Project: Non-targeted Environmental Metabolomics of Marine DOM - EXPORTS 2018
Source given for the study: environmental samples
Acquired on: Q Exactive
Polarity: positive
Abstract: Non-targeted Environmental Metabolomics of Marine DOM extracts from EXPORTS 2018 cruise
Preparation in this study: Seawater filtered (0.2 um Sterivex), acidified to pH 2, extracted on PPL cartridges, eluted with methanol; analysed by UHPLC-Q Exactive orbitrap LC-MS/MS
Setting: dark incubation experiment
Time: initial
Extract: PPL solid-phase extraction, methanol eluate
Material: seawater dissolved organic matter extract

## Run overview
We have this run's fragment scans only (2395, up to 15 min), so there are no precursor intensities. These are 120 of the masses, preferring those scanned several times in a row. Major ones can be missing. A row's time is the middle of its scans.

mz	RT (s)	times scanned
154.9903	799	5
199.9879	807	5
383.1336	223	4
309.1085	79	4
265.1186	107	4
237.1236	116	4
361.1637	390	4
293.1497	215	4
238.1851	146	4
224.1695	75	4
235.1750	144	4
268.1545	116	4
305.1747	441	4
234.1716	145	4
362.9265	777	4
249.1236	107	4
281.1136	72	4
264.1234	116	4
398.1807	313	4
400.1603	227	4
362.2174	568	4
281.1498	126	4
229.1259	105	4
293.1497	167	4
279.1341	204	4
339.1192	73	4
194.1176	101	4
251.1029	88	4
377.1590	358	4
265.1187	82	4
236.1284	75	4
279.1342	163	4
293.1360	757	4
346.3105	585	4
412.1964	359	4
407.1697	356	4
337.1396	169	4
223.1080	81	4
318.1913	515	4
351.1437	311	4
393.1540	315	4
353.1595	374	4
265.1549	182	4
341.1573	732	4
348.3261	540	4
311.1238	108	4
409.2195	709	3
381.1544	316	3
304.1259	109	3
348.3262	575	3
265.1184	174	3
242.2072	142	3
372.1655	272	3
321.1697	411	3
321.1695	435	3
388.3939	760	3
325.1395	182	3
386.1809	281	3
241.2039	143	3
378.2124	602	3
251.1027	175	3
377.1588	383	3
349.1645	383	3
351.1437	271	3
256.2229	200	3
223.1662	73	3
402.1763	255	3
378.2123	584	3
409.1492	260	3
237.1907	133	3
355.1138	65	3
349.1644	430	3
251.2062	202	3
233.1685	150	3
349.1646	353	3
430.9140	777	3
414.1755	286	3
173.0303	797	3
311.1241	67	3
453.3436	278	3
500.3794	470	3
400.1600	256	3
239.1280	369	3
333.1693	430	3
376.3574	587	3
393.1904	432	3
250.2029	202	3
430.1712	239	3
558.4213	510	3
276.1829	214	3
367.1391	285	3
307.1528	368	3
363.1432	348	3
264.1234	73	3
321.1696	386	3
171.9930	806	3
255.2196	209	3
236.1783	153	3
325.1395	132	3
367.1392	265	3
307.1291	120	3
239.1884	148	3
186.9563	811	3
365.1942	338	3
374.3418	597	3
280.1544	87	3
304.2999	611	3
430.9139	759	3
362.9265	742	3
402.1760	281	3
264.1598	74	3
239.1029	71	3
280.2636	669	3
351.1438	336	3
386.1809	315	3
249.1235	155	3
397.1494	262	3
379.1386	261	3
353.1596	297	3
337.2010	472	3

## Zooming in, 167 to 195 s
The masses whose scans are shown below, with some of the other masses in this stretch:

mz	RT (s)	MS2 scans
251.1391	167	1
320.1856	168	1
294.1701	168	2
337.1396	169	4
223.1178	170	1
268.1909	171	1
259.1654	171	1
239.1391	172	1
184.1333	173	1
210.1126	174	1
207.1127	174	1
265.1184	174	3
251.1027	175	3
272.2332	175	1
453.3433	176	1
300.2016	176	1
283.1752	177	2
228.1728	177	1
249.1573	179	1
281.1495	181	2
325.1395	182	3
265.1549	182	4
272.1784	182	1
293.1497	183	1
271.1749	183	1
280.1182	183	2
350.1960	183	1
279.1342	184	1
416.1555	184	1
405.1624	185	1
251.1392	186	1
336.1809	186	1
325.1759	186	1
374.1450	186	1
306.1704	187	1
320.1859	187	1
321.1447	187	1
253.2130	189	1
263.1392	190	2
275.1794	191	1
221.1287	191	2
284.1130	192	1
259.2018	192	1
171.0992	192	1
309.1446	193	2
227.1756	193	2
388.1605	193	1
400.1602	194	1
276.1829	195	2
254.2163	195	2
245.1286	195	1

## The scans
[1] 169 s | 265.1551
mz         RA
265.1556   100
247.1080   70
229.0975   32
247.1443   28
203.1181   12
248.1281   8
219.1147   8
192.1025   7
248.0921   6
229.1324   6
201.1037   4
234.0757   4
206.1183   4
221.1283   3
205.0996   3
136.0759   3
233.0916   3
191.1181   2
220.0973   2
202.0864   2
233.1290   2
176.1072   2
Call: Composition C14H21N2O3+; not identified further. This scan alone may not settle the call.

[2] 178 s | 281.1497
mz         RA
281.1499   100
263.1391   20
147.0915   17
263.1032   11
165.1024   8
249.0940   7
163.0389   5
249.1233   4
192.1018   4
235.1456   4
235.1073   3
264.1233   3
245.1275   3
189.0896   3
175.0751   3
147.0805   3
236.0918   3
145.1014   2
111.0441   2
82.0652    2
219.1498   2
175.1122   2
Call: Composition C14H21N2O4+; not identified further. Estimated probability 0.94.
Fragment ions:
281.1499 precursor
264.1233 C14H18NO4+ (NH3 lost)
263.1391 C14H19N2O3+ (H2O lost)
249.1233 C13H17N2O3+ (CH4O lost)
236.0918 C12H14NO4+ (C2H7N lost)
235.1073 C12H15N2O3+ (C2H6O lost)
219.1498 C13H19N2O+ (CH2O3 lost)
192.1018 C11H14NO2+ (C3H7NO2 lost)
175.1122 C12H15O+ (C2H6N2O3 lost)
175.0751 C11H11O2+ (C3H10N2O2 lost)
165.1024 C9H13N2O+ (C5H8O3 lost)
163.0389 C9H7O3+ (C5H14N2O lost)
147.0915 C9H11N2+ (C5H10O4 lost)
147.0805 C10H11O+ (C4H10N2O3 lost)
145.1014 C11H13+ (C3H8N2O4 lost)
111.0441 C6H7O2+ (C8H14N2O2 lost)
82.0652 C5H8N+ (C9H13NO4 lost)

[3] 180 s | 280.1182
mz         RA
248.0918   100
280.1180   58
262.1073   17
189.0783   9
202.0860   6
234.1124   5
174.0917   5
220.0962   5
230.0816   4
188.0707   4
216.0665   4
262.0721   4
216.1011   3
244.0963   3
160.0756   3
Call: Composition C14H18NO5+; not identified further. Estimated probability 1.00.
Fragment ions:
280.1180 precursor
262.1073 C14H16NO4+ (H2O lost)
248.0918 C13H14NO4+ (CH4O lost)
234.1124 C13H16NO3+ (CH2O2 lost)
230.0816 C13H12NO3+
220.0962 C12H14NO3+ (C2H4O2 lost)
202.0860 C12H12NO2+ (C2H6O3 lost)
188.0707 C11H10NO2+ (C3H8O3 lost)
174.0917 C11H12NO+ (C3H6O4 lost)

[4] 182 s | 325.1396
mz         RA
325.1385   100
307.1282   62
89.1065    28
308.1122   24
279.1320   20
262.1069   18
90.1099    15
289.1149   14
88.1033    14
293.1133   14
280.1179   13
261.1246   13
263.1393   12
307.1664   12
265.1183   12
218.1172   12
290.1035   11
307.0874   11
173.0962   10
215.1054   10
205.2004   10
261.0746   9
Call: Composition C15H21N2O6+; not identified further. Estimated probability 0.98.
Fragment ions:
325.1385 precursor
308.1122 C15H18NO6+ (NH3 lost)
307.1282 C15H19N2O5+ (H2O lost)
293.1133 C14H17N2O5+ (CH4O lost)
280.1179 C14H18NO5+ (CH3NO lost)
265.1183 C13H17N2O4+ (C2H4O2 lost)
263.1393 C14H19N2O3+ (CH2O3 lost)
262.1069 C14H16NO4+ (CH5NO2 lost)
218.1172 C13H16NO2+ (C2H5NO4 lost)
173.0962 C12H13O+ (C3H8N2O5 lost)
89.1065 C4H13N2+

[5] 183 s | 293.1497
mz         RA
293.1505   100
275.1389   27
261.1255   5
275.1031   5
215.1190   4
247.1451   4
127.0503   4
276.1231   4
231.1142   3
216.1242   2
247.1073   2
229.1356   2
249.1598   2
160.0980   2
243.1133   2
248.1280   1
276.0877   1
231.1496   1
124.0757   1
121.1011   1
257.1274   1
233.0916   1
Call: Composition C15H21N2O4+; not identified further. Estimated probability 1.00.
Fragment ions:
293.1505 precursor
276.1231 C15H18NO4+ (NH3 lost)
275.1389 C15H19N2O3+ (H2O lost)
249.1598 C14H21N2O2+ (CO2 lost)
248.1280 C14H18NO3+ (CH3NO lost)
247.1451 C14H19N2O2+ (CH2O2 lost)
247.1073 C13H15N2O3+ (C2H6O lost)
243.1133 C14H15N2O2+
233.0916 C12H13N2O3+ (C3H8O lost)
231.1496 C14H19N2O+ (CH2O3 lost)
215.1190 C13H15N2O+ (C2H6O3 lost)
127.0503 C5H7N2O2+ (C10H14O2 lost)
124.0757 C7H10NO+ (C8H11NO3 lost)
121.1011 C9H13+ (C6H8N2O4 lost)

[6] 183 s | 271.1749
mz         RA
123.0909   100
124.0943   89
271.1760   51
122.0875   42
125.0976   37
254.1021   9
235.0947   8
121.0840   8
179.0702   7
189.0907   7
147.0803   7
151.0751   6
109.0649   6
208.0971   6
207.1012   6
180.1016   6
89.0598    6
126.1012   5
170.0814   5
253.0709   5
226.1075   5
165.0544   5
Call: Low-mass fragments fit 170.0814 C8H12NO3+.

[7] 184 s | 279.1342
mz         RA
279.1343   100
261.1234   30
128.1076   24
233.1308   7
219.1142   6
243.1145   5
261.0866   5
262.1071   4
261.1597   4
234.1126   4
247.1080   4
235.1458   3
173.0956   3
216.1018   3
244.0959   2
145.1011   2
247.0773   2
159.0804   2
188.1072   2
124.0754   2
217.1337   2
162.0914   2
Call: Ion formula probably C14H19N2O4+. Estimated probability 0.86.
Fragment ions:
279.1343 precursor
262.1071 C14H16NO4+ (NH3 lost)
261.1234 C14H17N2O3+ (H2O lost)
247.1080 C13H15N2O3+ (CH4O lost)
234.1126 C13H16NO3+ (CH3NO lost)
217.1337 C13H17N2O+ (CH2O3 lost)
216.1018 C13H14NO2+ (CH5NO2 lost)
188.1072 C12H14NO+ (C2H5NO3 lost)
173.0956 C12H13O+ (C2H6N2O3 lost)
162.0914 C10H12NO+ (C4H7NO3 lost)
159.0804 C11H11O+ (C3H8N2O3 lost)
145.1011 C11H13+ (C3H6N2O4 lost)
128.1076 C7H14NO+ (C7H5NO3 lost)
124.0754 C7H10NO+ (C7H9NO3 lost)

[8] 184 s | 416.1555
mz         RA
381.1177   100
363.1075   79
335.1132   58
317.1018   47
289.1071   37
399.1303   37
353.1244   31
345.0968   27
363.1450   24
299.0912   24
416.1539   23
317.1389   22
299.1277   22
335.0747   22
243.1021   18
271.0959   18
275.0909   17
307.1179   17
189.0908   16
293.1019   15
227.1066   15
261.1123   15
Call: Composition C18H26NO10+; not identified further. Estimated probability 1.00.
Fragment ions:
416.1539 precursor
381.1177 C18H21O9+ (H2O + NH3 lost)
363.1075 C18H19O8+ (2 H2O + NH3 lost)
353.1244 C17H21O8+ (CH5NO2 lost)
345.0968 C18H17O7+
335.1132 C17H19O7+
317.1018 C17H17O6+
307.1179 C16H19O6+ (C2H7NO4 lost)
299.0912 C17H15O5+
293.1019 C15H17O6+ (C3H9NO4 lost)
289.1071 C16H17O5+
275.0909 C15H15O5+
271.0959 C16H15O4+
261.1123 C15H17O4+ (C3H9NO6 lost)
243.1021 C15H15O3+
227.1066 C15H15O2+
189.0908 C12H13O2+

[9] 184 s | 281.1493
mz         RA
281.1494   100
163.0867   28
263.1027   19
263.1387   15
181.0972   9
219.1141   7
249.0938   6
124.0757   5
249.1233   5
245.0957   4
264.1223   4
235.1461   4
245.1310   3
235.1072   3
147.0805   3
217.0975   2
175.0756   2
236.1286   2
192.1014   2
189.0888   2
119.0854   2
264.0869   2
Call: Composition C14H21N2O4+; not identified further. Estimated probability 0.91.
Fragment ions:
281.1494 precursor
264.1223 C14H18NO4+ (NH3 lost)
263.1387 C14H19N2O3+ (H2O lost)
249.1233 C13H17N2O3+ (CH4O lost)
236.1286 C13H18NO3+ (CH3NO lost)
235.1072 C12H15N2O3+ (C2H6O lost)
217.0975 C12H13N2O2+
192.1014 C11H14NO2+ (C3H7NO2 lost)
181.0972 C9H13N2O2+ (C5H8O2 lost)
175.0756 C11H11O2+ (C3H10N2O2 lost)
163.0867 C9H11N2O+ (C5H10O3 lost)
147.0805 C10H11O+ (C4H10N2O3 lost)
124.0757 C7H10NO+ (C7H11NO3 lost)
119.0854 C9H11+ (C5H10N2O4 lost)

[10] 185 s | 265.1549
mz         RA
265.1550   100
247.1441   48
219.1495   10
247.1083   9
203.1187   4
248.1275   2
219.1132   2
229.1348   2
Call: Composition C14H21N2O3+; not identified further. Estimated probability 1.00.
Fragment ions:
265.1550 precursor
248.1275 C14H18NO3+ (NH3 lost)
247.1441 C14H19N2O2+ (H2O lost)
219.1495 C13H19N2O+ (CH2O2 lost)
219.1132 C12H15N2O2+ (C2H6O lost)
203.1187 C12H15N2O+ (C2H6O2 lost)

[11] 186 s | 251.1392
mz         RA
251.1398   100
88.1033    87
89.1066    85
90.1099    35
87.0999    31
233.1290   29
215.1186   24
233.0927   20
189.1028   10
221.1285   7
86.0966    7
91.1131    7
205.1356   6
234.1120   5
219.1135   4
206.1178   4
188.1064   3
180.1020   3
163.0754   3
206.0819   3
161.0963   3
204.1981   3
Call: C13H19N2O3+; most likely C13H18N2O3 as [M+H]+. No structure assigned.

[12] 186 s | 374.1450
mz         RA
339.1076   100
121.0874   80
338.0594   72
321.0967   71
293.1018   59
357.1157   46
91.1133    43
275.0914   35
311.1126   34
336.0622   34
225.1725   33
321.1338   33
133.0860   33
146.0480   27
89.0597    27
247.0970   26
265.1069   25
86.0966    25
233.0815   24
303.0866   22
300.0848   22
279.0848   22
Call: Composition C16H24NO9+; not identified further. Estimated probability 0.99.
Fragment ions:
339.1076 C16H19O8+ (H2O + NH3 lost)
321.0967 C16H17O7+ (2 H2O + NH3 lost)
311.1126 C15H19O7+ (CH5NO2 lost)
303.0866 C16H15O6+
300.0848 C13H16O8+•
293.1018 C15H17O6+
275.0914 C15H15O5+
265.1069 C14H17O5+ (C2H7NO4 lost)
247.0970 C14H15O4+
233.0815 C13H13O4+
133.0860 C6H13O3+
89.0597 C4H9O2+

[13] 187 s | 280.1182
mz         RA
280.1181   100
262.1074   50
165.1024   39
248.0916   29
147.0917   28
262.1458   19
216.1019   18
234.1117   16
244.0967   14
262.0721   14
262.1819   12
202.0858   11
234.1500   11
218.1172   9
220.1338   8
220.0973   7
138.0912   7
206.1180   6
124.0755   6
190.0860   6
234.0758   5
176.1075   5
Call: Composition C14H18NO5+; not identified further. Estimated probability 1.00.
Fragment ions:
280.1181 precursor
262.1074 C14H16NO4+ (H2O lost)
248.0916 C13H14NO4+ (CH4O lost)
244.0967 C14H14NO3+ (2 H2O lost)
234.1117 C13H16NO3+ (CH2O2 lost)
234.0758 C12H12NO4+ (C2H6O lost)
220.0973 C12H14NO3+ (C2H4O2 lost)
218.1172 C13H16NO2+ (CH2O3 lost)
216.1019 C13H14NO2+ (CH2O2 + H2O lost)
206.1180 C12H16NO2+ (C2H2O3 lost)
202.0858 C12H12NO2+ (C2H6O3 lost)
190.0860 C11H12NO2+ (C3H6O3 lost)
176.1075 C11H14NO+ (C3H4O4 lost)
138.0912 C8H12NO+ (C6H6O4 lost)
124.0755 C7H10NO+ (C7H8O4 lost)

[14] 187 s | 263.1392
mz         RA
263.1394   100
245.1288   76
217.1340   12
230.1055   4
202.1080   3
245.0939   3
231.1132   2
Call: C14H19N2O3+; most likely C14H18N2O3 as [M+H]+. No structure assigned. Estimated probability 0.71.
Fragment ions:
263.1394 precursor
245.1288 C14H17N2O2+ (H2O lost)
217.1340 C13H17N2O+ (CH2O2 lost)

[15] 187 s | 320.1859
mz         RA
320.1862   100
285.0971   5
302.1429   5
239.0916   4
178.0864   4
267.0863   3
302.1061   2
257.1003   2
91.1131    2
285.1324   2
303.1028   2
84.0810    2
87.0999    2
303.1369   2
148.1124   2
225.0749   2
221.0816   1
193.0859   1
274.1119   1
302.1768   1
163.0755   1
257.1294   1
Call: Ion formula probably C18H26NO4+. This scan alone may not settle the call.

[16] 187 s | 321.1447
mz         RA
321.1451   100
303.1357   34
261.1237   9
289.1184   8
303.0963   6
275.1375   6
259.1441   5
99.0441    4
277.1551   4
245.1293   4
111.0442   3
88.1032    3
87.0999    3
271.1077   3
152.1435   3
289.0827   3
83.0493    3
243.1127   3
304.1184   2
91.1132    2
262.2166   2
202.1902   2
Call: Composition C16H21N2O5+; not identified further.

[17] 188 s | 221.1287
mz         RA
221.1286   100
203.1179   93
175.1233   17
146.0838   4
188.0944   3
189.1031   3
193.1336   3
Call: C12H17N2O2+; most likely C12H16N2O2 as [M+H]+. No structure assigned. Estimated probability 0.74.
Fragment ions:
221.1286 precursor
203.1179 C12H15N2O+ (H2O lost)
175.1233 C11H15N2+ (CH2O2 lost)

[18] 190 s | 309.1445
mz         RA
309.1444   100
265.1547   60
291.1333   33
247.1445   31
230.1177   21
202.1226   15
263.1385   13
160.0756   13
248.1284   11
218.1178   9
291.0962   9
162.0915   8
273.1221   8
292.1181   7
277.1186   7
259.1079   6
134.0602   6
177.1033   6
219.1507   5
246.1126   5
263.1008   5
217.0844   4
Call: Composition C15H21N2O5+; not identified further. Estimated probability 1.00.
Fragment ions:
309.1444 precursor
292.1181 C15H18NO5+ (NH3 lost)
291.1333 C15H19N2O4+ (H2O lost)
277.1186 C14H17N2O4+ (CH4O lost)
265.1547 C14H21N2O3+ (CO2 lost)
263.1385 C14H19N2O3+ (CH2O2 lost)
259.1079 C14H15N2O3+
248.1284 C14H18NO3+ (CH3NO2 lost)
247.1445 C14H19N2O2+ (CH2O3 lost)
246.1126 C14H16NO3+ (CH5NO2 lost)
230.1177 C14H16NO2+ (CH5NO3 lost)
218.1178 C13H16NO2+ (C2H5NO3 lost)
202.1226 C13H16NO+ (C2H5NO4 lost)
177.1033 C10H13N2O+ (C5H8O4 lost)
162.0915 C10H12NO+ (C5H9NO4 lost)
160.0756 C10H10NO+ (C5H11NO4 lost)
134.0602 C8H8NO+ (C7H13NO4 lost)

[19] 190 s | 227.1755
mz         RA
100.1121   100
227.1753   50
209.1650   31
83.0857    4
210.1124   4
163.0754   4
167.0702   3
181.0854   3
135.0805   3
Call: Composition C12H23N2O2+; not identified further. Estimated probability 1.00.
Fragment ions:
227.1753 precursor
209.1650 C12H21N2O+ (H2O lost)
100.1121 C6H14N+ (C6H9NO2 lost)
83.0857 C6H11+ (C6H12N2O2 lost)

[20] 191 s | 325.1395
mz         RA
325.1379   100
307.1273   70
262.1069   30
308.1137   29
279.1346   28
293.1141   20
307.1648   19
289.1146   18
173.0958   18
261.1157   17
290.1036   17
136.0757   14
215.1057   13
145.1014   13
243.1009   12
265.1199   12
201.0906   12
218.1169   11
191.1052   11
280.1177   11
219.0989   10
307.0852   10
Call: Composition C15H21N2O6+; not identified further. Estimated probability 1.00.
Fragment ions:
325.1379 precursor
308.1137 C15H18NO6+ (NH3 lost)
293.1141 C14H17N2O5+ (CH4O lost)
280.1177 C14H18NO5+ (CH3NO lost)
279.1346 C14H19N2O4+ (CH2O2 lost)
262.1069 C14H16NO4+ (CH5NO2 lost)
218.1169 C13H16NO2+ (C2H5NO4 lost)
201.0906 C13H13O2+ (C2H8N2O4 lost)
173.0958 C12H13O+ (C3H8N2O5 lost)
145.1014 C11H13+ (C4H8N2O6 lost)
136.0757 C8H10NO+ (C7H11NO5 lost)

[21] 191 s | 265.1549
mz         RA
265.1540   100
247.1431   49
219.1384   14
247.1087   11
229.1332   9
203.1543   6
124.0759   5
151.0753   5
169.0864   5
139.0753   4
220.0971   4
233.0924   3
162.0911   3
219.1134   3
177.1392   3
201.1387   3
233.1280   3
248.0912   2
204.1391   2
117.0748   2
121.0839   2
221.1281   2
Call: Ion formula probably C14H21N2O3+.

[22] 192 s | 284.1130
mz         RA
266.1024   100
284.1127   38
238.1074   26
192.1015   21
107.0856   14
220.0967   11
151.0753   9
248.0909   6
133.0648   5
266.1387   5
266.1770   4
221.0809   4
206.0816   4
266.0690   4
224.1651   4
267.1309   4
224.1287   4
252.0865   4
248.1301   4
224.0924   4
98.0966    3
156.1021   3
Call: C13H18NO6+; most likely C13H17NO6 as [M+H]+. No structure assigned. Estimated probability 0.94.
Fragment ions:
284.1127 precursor
266.1024 C13H16NO5+ (H2O lost)
248.0909 C13H14NO4+ (2 H2O lost)
238.1074 C12H16NO4+ (CH2O2 lost)
221.0809 C12H13O4+ (CH5NO2 lost)
220.0967 C12H14NO3+ (CH2O2 + H2O lost)
206.0816 C11H12NO3+ (C2H6O3 lost)
192.1015 C11H14NO2+ (C2H4O4 lost)
151.0753 C9H11O2+ (C4H7NO4 lost)
133.0648 C9H9O+ (C4H9NO5 lost)
107.0856 C8H11+ (C5H7NO6 lost)

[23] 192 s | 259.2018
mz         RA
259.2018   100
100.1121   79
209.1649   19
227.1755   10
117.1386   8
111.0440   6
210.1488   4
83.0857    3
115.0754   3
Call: C13H27N2O3+; most likely C13H26N2O3 as [M+H]+. No structure assigned. Estimated probability 0.99.
Fragment ions:
259.2018 precursor
227.1755 C12H23N2O2+ (CH4O lost)
210.1488 C12H20NO2+
209.1649 C12H21N2O+
117.1386 C6H17N2+ (C7H10O3 lost)
111.0440 C6H7O2+
100.1121 C6H14N+ (C7H13NO3 lost)
Candidates for C13H26N2O3 [M+H]+, with the chance of each:
methyl 6-(6-aminohexylamino)-6-oxohexanoate, COC(=O)CCCCC(=O)NCCCCCCN: 0.45
7-(6-aminohexylamino)-7-oxoheptanoic acid, NCCCCCCNC(=O)CCCCCC(=O)O: 0.18
other: 0.37

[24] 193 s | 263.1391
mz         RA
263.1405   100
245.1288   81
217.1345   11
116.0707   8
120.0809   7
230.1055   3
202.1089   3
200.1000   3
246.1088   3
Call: Composition C14H19N2O3+; not identified further. Estimated probability 1.00.
Fragment ions:
263.1405 precursor
245.1288 C14H17N2O2+ (H2O lost)
217.1345 C13H17N2O+ (CH2O2 lost)
120.0809 C8H10N+ (C6H9NO3 lost)
116.0707 C5H10NO2+ (C9H9NO lost)

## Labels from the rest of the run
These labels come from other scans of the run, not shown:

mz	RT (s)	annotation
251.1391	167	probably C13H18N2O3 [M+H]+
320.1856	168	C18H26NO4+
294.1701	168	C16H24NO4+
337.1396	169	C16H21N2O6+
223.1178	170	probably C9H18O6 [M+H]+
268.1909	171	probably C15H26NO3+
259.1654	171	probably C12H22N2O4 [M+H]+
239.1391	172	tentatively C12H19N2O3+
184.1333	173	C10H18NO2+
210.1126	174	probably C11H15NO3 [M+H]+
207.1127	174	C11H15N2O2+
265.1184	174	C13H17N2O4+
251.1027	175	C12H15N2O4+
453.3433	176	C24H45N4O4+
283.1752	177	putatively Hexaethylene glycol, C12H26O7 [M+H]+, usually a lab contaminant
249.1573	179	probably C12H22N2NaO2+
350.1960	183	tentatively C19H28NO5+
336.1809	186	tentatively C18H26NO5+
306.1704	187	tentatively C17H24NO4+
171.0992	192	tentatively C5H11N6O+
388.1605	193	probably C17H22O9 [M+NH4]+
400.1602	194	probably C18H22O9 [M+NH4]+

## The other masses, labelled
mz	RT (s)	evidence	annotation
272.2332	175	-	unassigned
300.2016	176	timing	probably [M+NH4]+ of the molecule that gives 283.1752 (putatively Hexaethylene glycol), usually a lab contaminant
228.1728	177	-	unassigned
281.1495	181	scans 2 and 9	C14H21N2O4+
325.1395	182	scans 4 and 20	C15H21N2O6+
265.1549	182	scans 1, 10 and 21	probably C14H21N2O3+
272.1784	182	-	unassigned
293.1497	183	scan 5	C15H21N2O4+
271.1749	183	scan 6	unassigned
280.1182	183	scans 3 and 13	C14H18NO5+
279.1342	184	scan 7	tentatively C14H19N2O4+
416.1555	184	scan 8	C18H26NO10+
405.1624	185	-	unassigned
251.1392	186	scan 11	probably C13H18N2O3 [M+H]+
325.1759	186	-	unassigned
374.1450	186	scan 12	C16H24NO9+
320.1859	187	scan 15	tentatively C18H26NO4+
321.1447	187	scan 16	probably C16H21N2O5+
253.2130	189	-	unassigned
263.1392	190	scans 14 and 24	probably C14H18N2O3 [M+H]+
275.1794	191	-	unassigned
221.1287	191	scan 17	probably C12H16N2O2 [M+H]+
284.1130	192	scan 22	probably C13H17NO6 [M+H]+
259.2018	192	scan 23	probably C13H26N2O3 [M+H]+
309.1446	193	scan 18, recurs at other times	C15H21N2O5+ (perhaps background, or a peak's tail)
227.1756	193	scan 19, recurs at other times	C12H23N2O2+ (perhaps background, or a peak's tail)
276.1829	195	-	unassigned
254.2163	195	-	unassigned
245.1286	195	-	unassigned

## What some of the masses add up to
- At 177 s, 2 masses probably come from one molecule, putatively Hexaethylene glycol (C12H26O7), usually a lab contaminant: 283.1752 [M+H]+ and 300.2016 [M+NH4]+.